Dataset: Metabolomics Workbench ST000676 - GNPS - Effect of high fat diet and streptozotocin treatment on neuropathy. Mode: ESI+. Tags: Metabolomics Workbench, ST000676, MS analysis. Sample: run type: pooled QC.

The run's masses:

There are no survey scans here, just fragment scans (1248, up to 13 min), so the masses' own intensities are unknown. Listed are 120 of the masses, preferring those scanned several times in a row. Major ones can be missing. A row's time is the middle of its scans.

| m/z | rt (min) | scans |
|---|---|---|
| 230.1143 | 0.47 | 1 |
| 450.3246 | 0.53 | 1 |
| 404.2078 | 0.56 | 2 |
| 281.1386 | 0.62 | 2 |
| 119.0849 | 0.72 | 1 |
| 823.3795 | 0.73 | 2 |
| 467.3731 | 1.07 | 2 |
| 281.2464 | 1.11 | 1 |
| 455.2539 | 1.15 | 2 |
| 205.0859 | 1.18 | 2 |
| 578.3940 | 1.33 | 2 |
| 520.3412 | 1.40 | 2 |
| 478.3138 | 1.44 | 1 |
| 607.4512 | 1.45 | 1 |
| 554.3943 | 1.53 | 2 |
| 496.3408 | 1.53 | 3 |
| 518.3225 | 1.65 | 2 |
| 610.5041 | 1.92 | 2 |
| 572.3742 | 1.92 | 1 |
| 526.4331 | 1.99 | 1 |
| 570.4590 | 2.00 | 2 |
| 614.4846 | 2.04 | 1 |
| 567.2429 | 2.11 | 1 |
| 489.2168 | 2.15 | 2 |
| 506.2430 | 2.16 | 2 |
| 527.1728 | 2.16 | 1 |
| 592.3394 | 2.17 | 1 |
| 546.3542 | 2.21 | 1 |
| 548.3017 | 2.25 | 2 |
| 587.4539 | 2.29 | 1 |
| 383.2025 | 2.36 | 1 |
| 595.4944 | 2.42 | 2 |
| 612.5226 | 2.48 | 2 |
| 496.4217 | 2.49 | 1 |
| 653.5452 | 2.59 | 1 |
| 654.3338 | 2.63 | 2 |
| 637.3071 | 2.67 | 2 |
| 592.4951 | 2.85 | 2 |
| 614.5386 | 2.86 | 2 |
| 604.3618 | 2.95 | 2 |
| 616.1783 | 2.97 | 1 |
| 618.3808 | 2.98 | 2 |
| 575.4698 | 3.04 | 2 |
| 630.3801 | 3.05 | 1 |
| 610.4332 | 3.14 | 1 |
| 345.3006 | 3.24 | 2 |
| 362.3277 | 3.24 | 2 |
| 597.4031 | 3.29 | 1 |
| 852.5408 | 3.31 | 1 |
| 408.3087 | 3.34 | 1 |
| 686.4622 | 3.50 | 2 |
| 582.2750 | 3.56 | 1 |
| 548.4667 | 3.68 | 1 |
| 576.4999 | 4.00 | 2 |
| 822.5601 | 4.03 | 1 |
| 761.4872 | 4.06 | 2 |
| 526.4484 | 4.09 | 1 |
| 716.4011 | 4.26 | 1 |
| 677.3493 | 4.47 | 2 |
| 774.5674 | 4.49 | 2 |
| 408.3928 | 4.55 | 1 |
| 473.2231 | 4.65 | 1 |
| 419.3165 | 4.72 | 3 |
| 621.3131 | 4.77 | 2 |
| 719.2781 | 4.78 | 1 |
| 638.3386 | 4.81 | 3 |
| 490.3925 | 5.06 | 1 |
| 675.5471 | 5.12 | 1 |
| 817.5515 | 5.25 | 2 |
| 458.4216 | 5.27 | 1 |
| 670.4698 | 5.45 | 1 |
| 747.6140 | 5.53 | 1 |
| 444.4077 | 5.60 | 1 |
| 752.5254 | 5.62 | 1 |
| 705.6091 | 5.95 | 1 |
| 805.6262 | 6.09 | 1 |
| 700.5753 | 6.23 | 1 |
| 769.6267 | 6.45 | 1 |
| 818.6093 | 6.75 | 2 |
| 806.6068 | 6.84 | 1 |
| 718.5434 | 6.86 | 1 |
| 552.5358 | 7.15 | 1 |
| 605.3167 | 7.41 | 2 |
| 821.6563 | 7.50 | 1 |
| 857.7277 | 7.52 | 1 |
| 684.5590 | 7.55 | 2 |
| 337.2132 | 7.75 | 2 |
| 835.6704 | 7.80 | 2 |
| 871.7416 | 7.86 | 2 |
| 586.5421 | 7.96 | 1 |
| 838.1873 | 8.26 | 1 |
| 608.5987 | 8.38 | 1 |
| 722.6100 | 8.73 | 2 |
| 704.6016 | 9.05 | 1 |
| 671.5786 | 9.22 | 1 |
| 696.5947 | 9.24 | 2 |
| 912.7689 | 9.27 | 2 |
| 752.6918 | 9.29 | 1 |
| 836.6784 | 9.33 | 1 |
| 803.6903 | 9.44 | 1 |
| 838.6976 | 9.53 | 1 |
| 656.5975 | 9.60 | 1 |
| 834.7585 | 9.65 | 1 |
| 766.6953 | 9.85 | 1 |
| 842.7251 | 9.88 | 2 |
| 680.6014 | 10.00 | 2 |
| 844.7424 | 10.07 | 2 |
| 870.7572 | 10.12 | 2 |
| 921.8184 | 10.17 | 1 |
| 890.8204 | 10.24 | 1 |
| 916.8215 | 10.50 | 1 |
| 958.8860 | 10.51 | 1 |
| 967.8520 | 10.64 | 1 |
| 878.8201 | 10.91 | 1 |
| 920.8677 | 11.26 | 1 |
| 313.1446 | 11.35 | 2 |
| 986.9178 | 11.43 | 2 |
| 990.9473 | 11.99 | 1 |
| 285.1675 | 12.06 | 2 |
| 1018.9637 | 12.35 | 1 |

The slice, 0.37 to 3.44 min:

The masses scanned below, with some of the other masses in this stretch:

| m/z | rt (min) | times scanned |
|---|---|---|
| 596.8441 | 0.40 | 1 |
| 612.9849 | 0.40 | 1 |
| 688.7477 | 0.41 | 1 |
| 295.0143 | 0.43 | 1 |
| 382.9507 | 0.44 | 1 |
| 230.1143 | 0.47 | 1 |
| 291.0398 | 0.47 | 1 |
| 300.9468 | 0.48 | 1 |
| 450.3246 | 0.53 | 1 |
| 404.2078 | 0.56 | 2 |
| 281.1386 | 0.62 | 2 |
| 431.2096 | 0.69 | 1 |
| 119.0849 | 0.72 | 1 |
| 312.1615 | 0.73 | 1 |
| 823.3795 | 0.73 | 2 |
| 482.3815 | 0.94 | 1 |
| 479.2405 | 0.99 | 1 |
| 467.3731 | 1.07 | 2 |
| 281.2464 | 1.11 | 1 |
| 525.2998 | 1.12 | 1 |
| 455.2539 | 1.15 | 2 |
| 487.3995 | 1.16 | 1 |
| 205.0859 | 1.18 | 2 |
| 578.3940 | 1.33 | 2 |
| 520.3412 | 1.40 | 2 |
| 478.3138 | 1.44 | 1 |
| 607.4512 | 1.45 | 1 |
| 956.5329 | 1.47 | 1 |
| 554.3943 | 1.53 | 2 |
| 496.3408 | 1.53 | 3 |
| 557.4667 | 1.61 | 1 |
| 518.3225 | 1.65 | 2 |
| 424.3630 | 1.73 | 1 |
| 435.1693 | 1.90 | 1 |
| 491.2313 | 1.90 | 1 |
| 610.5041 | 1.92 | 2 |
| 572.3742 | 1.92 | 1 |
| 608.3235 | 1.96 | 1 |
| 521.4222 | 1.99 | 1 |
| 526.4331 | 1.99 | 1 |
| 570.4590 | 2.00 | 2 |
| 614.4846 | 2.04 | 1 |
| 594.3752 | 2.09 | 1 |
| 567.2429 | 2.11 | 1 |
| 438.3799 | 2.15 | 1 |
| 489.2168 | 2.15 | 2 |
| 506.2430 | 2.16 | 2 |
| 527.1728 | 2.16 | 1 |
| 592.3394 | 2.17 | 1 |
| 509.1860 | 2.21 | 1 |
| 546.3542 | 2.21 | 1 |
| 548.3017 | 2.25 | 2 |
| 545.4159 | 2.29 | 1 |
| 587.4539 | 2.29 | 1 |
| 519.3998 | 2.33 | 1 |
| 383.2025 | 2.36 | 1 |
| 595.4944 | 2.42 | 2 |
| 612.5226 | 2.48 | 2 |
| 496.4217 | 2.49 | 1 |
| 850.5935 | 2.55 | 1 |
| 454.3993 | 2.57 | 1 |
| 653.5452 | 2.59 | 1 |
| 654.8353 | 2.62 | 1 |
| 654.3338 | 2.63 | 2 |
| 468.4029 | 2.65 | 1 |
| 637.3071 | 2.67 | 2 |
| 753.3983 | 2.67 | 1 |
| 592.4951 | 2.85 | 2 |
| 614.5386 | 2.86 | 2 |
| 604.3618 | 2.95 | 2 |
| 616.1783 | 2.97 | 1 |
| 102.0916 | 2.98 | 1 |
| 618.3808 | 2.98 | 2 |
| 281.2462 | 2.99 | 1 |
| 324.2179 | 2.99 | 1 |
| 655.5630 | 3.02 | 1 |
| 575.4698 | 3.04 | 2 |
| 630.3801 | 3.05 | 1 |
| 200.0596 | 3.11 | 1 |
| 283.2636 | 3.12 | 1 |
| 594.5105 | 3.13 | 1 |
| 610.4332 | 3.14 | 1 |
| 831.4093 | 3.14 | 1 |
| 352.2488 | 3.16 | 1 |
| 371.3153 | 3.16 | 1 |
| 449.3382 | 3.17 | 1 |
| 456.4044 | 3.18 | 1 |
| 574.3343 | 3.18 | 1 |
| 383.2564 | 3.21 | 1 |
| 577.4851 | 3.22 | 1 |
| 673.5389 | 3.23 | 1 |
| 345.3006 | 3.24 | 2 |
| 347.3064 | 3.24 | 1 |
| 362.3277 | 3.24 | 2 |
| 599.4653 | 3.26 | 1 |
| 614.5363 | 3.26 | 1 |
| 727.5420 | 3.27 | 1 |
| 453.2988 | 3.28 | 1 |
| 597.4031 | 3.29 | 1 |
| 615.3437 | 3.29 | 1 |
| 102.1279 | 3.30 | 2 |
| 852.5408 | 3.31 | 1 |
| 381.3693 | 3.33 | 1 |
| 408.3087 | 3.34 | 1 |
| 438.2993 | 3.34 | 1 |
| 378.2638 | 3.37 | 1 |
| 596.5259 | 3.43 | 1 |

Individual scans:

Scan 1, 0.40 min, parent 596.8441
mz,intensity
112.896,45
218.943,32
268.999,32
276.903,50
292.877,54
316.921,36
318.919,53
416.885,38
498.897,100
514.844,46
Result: Likely inorganic or metal-containing ion.

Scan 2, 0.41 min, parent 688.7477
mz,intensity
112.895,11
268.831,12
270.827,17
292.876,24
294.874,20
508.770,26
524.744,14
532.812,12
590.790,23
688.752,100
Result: Likely inorganic or metal-containing ion.

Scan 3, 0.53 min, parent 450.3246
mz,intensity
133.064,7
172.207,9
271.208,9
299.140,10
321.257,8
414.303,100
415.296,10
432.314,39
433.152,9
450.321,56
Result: C26H44NO5+; most likely C26H43NO5 as [M+H]+. No structure assigned. Class: Steroids and steroid derivatives.
Assigned peaks: 450.321 C26H44NO5+ (precursor); 414.303 C26H40NO3+ (loss of 2 H2O); 321.257 C24H33+; 172.207 C11H26N+; 133.064 C9H9O+

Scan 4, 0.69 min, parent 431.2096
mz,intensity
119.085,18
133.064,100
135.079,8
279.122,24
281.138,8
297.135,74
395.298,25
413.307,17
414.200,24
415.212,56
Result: C24H31O7+; most likely C24H30O7 as [M+H]+. No structure assigned. This scan alone may not settle the call.
Assigned peaks: 414.200 C24H30O6+•; 297.135 C15H21O6+; 281.138 C15H21O5+; 279.122 C15H19O5+; 135.079 C9H11O+; 133.064 C9H9O+; 119.085 C9H11+

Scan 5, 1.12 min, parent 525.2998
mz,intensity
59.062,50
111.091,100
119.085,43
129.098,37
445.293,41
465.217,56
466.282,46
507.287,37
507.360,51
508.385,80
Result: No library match. No confident formula. Neutral losses: H2O to 507.287. Low-mass fragments fit 119.085 C9H11+, 111.091 C6H11N2+.

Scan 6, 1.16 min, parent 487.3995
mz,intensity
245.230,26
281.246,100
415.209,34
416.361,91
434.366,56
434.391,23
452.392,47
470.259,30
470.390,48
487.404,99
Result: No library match. No confident formula.

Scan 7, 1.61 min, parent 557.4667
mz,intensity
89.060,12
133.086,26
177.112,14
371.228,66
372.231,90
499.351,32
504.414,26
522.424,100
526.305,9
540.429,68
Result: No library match. No confident formula. Neutral losses: H2O + NH3 to 522.424. Low-mass fragments fit 89.060 C4H9O2+.

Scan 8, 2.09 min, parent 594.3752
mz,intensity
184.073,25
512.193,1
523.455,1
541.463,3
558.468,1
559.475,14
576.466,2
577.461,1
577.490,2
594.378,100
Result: A weak lead: PC 21:1;O, C29H56NO9P, [M+H]+.
Assigned peaks: 594.378 C29H57NO9P+ (precursor); 184.073 C5H15NO4P+

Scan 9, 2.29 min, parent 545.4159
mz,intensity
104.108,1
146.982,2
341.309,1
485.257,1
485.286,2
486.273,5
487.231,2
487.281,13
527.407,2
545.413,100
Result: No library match. No confident formula. Low-mass fragments fit 104.108 C5H14NO+.

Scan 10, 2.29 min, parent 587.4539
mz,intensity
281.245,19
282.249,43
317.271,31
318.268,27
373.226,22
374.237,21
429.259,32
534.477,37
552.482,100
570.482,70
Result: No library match. No confident formula.

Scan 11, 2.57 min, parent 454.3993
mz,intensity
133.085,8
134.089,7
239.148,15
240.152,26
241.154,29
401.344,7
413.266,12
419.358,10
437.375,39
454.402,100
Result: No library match. No confident formula. Neutral losses: H2O + NH3 to 419.358.

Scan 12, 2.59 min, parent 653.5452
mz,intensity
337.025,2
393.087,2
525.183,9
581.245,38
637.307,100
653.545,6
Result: Ion formula probably C38H73N2O6+. This ion alone may not settle the call. Some main peaks are unassigned, so the spectrum may be mixed.

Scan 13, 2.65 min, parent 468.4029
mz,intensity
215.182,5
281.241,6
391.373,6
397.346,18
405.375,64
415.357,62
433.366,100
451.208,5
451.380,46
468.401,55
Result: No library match. Formula candidates: C28H54NO4+ 0.69. If C28H54NO4+: peaks explained: 451.380 C28H51O4+, 433.366 C28H49O3+, 415.357 C28H47O2+, 405.375 C27H49O2+, 397.346 C28H45O+.

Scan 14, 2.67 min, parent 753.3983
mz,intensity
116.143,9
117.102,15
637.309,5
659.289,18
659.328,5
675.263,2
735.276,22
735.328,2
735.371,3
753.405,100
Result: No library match. No confident formula. Low-mass fragments fit 117.102 C5H13N2O+, 116.143 C7H18N+.

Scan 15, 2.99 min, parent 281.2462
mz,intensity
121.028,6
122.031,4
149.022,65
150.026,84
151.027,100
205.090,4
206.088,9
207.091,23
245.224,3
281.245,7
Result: Ion formula probably C18H33O2+. The call may need more than this one scan. Some main peaks are unassigned, so the spectrum may be mixed.

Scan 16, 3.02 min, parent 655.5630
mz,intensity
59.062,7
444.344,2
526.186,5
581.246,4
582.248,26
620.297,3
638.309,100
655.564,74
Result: Ion formula probably C38H75N2O6+. This ion alone may not settle the call. Some main peaks are unassigned, so the spectrum may be mixed.

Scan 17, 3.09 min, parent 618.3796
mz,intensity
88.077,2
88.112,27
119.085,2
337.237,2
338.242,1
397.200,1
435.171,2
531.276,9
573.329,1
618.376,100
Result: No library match. No confident formula. Low-mass fragments fit 88.112 C5H14N+, 88.077 C4H10NO+.

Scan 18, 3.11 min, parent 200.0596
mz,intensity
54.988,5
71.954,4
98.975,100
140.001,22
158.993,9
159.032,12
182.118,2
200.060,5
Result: Probably not a sample metabolite as such: calcium adduct ion, CaC7H14NO3+.

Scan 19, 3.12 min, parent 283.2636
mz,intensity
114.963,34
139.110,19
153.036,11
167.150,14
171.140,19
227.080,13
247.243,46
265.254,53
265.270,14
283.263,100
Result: Composition C18H35O2+; not identified further. May be an in-source fragment.

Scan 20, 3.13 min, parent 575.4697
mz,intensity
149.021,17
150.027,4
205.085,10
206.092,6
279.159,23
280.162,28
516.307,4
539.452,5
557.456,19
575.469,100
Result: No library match. No confident formula. Neutral losses: H2O to 557.456.

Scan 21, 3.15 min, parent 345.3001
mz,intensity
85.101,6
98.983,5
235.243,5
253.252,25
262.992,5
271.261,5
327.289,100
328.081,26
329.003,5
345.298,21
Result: Composition C20H41O4+; not identified further. This scan alone may not settle the call.
Assigned peaks: 345.298 C20H41O4+ (precursor); 327.289 C20H39O3+ (loss of H2O); 271.261 C17H35O2+ (loss of C3H6O2); 253.252 C17H33O+ (loss of C3H8O3); 235.243 C17H31+; 85.101 C6H13+

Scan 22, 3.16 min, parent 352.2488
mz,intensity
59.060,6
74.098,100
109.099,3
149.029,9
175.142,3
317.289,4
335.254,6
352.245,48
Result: Composition C20H34NO4+; not identified further. This scan alone may not settle the call.

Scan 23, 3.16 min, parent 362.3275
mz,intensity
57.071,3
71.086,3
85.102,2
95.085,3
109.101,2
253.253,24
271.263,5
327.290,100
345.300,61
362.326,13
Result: Probably MG 17:0, C20H40O4, as [M+NH4]+.
Assigned peaks: 362.326 C20H44NO4+ (precursor); 345.300 C20H41O4+ (loss of NH3); 327.290 C20H39O3+ (loss of H2O + NH3); 271.263 C17H35O2+ (loss of C3H9NO2); 253.253 C17H33O+

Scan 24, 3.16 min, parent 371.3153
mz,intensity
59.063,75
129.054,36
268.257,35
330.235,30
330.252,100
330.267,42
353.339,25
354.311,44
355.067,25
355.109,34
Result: Ion formula probably C22H43O4+. This scan alone may not settle the call.

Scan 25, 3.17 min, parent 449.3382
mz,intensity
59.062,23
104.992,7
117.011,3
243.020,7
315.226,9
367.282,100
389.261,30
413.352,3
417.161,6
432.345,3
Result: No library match. Formula candidates: C26H45N2O4+ 0.40.

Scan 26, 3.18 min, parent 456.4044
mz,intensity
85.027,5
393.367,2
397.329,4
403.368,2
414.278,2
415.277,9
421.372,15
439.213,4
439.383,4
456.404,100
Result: Ion formula probably C27H54NO4+. This scan alone may not settle the call.

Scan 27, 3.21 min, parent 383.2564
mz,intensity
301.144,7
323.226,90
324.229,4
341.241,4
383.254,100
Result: Comes out with scan 23, and together they fit one molecule, C20H40O4, as [M+NH4]+ there and [M+K]+ here. That would make the ion C20H40KO4+.

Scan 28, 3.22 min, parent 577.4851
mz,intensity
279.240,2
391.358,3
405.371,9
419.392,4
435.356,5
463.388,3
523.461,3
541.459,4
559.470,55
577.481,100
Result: Ion formula probably C36H65O5+.
Assigned peaks: 577.481 C36H65O5+ (precursor); 559.470 C36H63O4+ (loss of H2O); 541.459 C36H61O3+ (loss of 2 H2O); 405.371 C27H49O2+; 391.358 C26H47O2+

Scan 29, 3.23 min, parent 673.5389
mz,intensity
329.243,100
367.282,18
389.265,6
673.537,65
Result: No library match. Formula candidates: C37H73N2O8+ 0.21.

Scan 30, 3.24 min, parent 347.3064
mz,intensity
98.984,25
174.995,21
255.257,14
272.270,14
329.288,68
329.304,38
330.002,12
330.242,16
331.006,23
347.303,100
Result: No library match. No confident formula.

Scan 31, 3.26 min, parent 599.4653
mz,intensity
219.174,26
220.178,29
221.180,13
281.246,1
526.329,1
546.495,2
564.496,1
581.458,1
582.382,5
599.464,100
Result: Ion formula probably C36H64NaO5+. This ion alone may not settle the call.

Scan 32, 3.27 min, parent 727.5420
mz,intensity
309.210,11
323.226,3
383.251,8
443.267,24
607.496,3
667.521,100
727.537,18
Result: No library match. Formula candidates: C40H76N2O7P+ 0.15. Neutral losses: C2H4O2 to 667.521.

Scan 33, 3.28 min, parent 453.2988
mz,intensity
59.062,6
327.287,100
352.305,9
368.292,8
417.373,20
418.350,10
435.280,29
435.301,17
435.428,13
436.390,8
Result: C22H46O7P+; most likely C22H45O7P as [M+H]+. No structure assigned. Class: Glycerophospholipids. This scan alone may not settle the call.
Assigned peaks: 327.287 C20H39O3+

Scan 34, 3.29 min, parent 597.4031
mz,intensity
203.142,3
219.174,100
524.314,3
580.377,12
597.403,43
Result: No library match. Formula candidates: C34H53N4O5+ 0.23. Neutral losses: NH3 to 580.377.

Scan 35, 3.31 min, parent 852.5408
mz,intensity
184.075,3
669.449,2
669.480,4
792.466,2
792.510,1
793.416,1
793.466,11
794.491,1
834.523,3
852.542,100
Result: Ion formula probably C44H80NNaO11P+. This scan alone may not settle the call.
Structure candidates for C44H80NO11P [M+Na]+, most likely first: p-isopge2-pc, CCCCCCCCCCCCCCCC(=O)OCC(COP(=O)([O-])OCC[N+](C)(C)C)OC(=O)CCCC=CCC1C(=O)CC(O)C1C=CC(O)CCCCC, p=0.07; CCCCCC=CCC(O)C(O)CCCCCCCC(=O)OCC(COP(=O)([O-])OCC[N+](C)(C)C)OC(=O)CCCCCCCCc1oc(CCC)c(C)c1C, p=0.04; CCCCCC=CCC(O)C(O)CCCCCCCC(=O)OC(COC(=O)CCCCCCCCc1oc(CCC)c(C)c1C)COP(=O)([O-])OCC[N+](C)(C)C, p=0.04; CCCCCCCCCCCCCCCC(=O)OCC(COP(=O)([O-])OCC[N+](C)(C)C)OC(=O)CCCC=CCC(C(C)=O)C(C=O)C=CC(O)CCCCC, p=0.03; none of these, p=0.82
Assigned peaks: 852.542 C44H80NNaO11P+ (precursor); 834.523 C44H78NNaO10P+ (loss of H2O); 793.466 C41H71NaO11P+ (loss of C3H9N); 792.510 C42H76NNaO9P+ (loss of C2H4O2); 184.075 C12H10NO+

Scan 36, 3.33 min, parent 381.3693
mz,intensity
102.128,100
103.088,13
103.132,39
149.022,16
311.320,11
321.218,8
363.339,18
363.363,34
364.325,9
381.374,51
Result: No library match. No confident formula. Low-mass fragments fit 103.088 C4H11N2O+, 102.128 C6H16N+.

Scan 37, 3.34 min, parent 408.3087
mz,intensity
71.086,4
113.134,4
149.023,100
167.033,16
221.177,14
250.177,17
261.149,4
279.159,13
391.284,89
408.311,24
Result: C24H42NO4+; most likely C24H38O4 as [M+NH4]+. No structure assigned. Class: Benzene and substituted derivatives.
Assigned peaks: 408.311 C24H42NO4+ (precursor); 391.284 C24H39O4+ (loss of NH3); 279.159 C16H23O4+; 221.177 C14H23NO+•; 167.033 C8H7O4+; 149.023 C8H5O3+; 113.134 C8H17+; 71.086 C5H11+

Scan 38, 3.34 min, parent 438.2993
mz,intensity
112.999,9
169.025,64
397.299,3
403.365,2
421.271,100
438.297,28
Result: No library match. Formula candidates: C21H45NO6P+ 0.51; C26H41NNaO3+ 0.14. If C21H45NO6P+: assigned ions: 421.271 C21H42O6P+, 169.025 C4H10O5P+, 112.999 CH6O4P+. Neutral losses: NH3 to 421.271.

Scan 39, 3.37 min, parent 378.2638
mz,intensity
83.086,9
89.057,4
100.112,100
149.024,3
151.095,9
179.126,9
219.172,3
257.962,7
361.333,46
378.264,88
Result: Ion formula probably C22H36NO4+.
Structure candidates for C22H35NO4 [M+H]+, most likely first: CCCCCCCCOC(=O)c1ccccc1C(=O)OCCN(CC)CC, p=0.16; none of these, p=0.84
Assigned peaks: 378.264 C22H36NO4+ (precursor); 179.126 C8H19O4+; 100.112 C6H14N+; 83.086 C6H11+

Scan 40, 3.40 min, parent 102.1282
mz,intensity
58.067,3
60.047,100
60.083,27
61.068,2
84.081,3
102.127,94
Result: Ion formula probably C6H16N+.

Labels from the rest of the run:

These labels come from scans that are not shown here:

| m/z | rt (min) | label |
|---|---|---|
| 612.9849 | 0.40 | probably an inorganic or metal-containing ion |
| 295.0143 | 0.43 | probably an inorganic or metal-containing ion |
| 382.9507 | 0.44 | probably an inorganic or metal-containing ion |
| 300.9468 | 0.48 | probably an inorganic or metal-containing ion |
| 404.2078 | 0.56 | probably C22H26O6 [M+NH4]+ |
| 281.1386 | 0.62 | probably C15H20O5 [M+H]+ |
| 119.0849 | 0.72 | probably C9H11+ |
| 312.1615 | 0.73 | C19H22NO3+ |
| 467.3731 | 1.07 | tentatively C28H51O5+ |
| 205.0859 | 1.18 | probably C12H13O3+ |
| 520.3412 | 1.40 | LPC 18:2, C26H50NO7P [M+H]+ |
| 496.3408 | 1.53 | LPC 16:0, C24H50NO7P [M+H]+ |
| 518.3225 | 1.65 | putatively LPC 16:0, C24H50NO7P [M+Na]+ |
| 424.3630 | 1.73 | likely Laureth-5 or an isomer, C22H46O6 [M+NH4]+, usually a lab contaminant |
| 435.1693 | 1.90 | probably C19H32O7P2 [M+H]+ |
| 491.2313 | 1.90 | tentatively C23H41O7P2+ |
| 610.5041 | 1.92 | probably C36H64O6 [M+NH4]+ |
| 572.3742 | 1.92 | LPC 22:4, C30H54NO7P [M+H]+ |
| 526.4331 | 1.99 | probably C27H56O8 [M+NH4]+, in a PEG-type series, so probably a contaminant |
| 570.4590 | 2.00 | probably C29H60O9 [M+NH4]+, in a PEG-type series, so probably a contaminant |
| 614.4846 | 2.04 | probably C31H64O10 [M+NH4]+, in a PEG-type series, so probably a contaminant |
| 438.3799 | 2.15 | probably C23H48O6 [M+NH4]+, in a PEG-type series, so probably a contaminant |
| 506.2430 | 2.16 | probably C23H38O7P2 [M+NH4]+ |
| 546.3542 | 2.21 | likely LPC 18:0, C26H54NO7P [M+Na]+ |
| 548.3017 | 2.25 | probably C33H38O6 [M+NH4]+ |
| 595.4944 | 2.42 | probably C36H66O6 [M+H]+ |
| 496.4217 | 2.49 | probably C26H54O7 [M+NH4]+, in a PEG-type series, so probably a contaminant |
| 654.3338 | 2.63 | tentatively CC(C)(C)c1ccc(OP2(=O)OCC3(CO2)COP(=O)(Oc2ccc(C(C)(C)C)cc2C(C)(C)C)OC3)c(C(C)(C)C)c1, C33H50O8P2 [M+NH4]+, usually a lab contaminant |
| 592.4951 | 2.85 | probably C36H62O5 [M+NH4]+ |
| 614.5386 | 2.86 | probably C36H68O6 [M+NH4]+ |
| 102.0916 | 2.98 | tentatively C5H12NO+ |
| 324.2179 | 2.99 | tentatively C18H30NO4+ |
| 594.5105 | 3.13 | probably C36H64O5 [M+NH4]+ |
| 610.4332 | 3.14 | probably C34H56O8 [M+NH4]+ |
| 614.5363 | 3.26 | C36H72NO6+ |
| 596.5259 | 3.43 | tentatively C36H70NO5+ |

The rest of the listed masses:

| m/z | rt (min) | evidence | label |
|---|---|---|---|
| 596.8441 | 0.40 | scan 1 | probably an inorganic or metal-containing ion |
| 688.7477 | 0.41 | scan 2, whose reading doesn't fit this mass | unknown |
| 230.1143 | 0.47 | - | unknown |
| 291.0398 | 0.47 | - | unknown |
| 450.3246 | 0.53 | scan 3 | probably C26H43NO5 [M+H]+ |
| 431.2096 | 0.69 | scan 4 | probably C24H30O7 [M+H]+ |
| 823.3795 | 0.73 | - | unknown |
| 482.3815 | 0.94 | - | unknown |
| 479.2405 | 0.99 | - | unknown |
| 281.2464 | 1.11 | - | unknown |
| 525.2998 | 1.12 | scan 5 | unknown |
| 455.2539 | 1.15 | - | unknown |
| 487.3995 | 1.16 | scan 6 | unknown |
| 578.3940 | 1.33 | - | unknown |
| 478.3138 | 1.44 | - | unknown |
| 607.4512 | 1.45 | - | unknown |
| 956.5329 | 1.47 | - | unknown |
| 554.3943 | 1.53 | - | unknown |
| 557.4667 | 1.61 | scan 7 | unknown |
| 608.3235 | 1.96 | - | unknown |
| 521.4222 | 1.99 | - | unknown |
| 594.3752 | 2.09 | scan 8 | tentatively PC 21:1;O, C29H56NO9P [M+H]+ |
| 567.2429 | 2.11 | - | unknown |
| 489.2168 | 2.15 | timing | probably [M+H]+ of the molecule that gives 506.2430 (C23H38O7P2) |
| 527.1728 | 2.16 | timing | probably [M+K]+ of the molecule that gives 506.2430 (C23H38O7P2) |
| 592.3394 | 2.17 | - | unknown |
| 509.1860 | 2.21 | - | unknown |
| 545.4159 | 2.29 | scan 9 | unknown |
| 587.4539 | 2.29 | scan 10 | unknown |
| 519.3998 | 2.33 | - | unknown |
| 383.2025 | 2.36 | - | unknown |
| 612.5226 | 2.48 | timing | probably [M+NH4]+ of the molecule that gives 595.4944 (C36H66O6) |
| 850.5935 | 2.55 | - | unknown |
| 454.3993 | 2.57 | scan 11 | unknown |
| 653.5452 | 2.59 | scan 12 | tentatively C38H73N2O6+ (the spectrum may be mixed) |
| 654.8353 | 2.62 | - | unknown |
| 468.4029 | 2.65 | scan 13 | unknown |
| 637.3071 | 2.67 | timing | probably [M+H]+ of the molecule that gives 654.3338 (C33H50O8P2), usually a lab contaminant |
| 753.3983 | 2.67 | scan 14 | unknown |
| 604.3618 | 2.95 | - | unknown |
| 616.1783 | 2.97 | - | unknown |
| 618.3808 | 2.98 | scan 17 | unknown |
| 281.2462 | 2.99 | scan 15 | tentatively C18H33O2+ (the spectrum may be mixed) |
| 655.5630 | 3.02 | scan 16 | tentatively C38H75N2O6+ (the spectrum may be mixed) |
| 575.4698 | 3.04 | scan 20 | unknown |
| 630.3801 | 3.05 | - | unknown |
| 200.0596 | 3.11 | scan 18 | probably a calcium adduct ion |
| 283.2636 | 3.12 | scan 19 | probably C18H35O2+ |
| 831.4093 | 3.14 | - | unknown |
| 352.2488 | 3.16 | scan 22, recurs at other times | probably C20H34NO4+ (perhaps background, or a peak's tail) |
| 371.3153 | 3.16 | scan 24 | tentatively C22H43O4+ |
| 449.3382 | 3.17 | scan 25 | unknown |
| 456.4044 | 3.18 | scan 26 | tentatively C27H54NO4+ |
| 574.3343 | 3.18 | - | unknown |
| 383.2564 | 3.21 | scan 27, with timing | probably [M+K]+ of the molecule that gives 362.3277 (likely MG 17:0) |
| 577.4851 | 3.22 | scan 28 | tentatively C36H65O5+ |
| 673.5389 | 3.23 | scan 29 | unknown |
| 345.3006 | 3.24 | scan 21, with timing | probably [M+H]+ of the molecule that gives 362.3277 (likely MG 17:0) |
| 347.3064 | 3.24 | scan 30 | unknown |
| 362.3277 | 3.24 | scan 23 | likely MG 17:0, C20H40O4 [M+NH4]+ |
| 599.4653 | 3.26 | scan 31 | tentatively C36H64NaO5+ |
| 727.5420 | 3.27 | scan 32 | unknown |
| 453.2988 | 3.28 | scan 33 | probably C22H45O7P [M+H]+ |
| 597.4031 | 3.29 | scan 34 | unknown |
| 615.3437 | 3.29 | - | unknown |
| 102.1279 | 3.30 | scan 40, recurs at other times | tentatively C6H16N+ (perhaps background, or a peak's tail) |
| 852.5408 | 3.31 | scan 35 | tentatively C44H80NNaO11P+ |
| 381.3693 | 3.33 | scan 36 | unknown |
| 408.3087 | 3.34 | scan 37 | probably C24H38O4 [M+NH4]+ |
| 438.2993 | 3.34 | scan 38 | unknown |
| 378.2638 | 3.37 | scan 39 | tentatively C22H36NO4+ |

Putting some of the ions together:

- At 2.16 min, 3 masses probably come from one molecule, C23H38O7P2: 506.2430 [M+NH4]+, 489.2168 [M+H]+ and 527.1728 [M+K]+.
- At 2.42 min, 2 masses probably come from one molecule, C36H66O6: 595.4944 [M+H]+ and 612.5226 [M+NH4]+.
- At 2.63 min, 2 masses probably come from one molecule, tentatively CC(C)(C)c1ccc(OP2(=O)OCC3(CO2)COP(=O)(Oc2ccc(C(C)(C)C)cc2C(C)(C)C)OC3)c(C(C)(C)C)c1 (C33H50O8P2), usually a lab contaminant: 654.3338 [M+NH4]+ and 637.3071 [M+H]+.
- At 3.24 min, 3 masses probably come from one molecule, likely MG 17:0 (C20H40O4): 362.3277 [M+NH4]+, 345.3006 [M+H]+ and 383.2564 [M+K]+.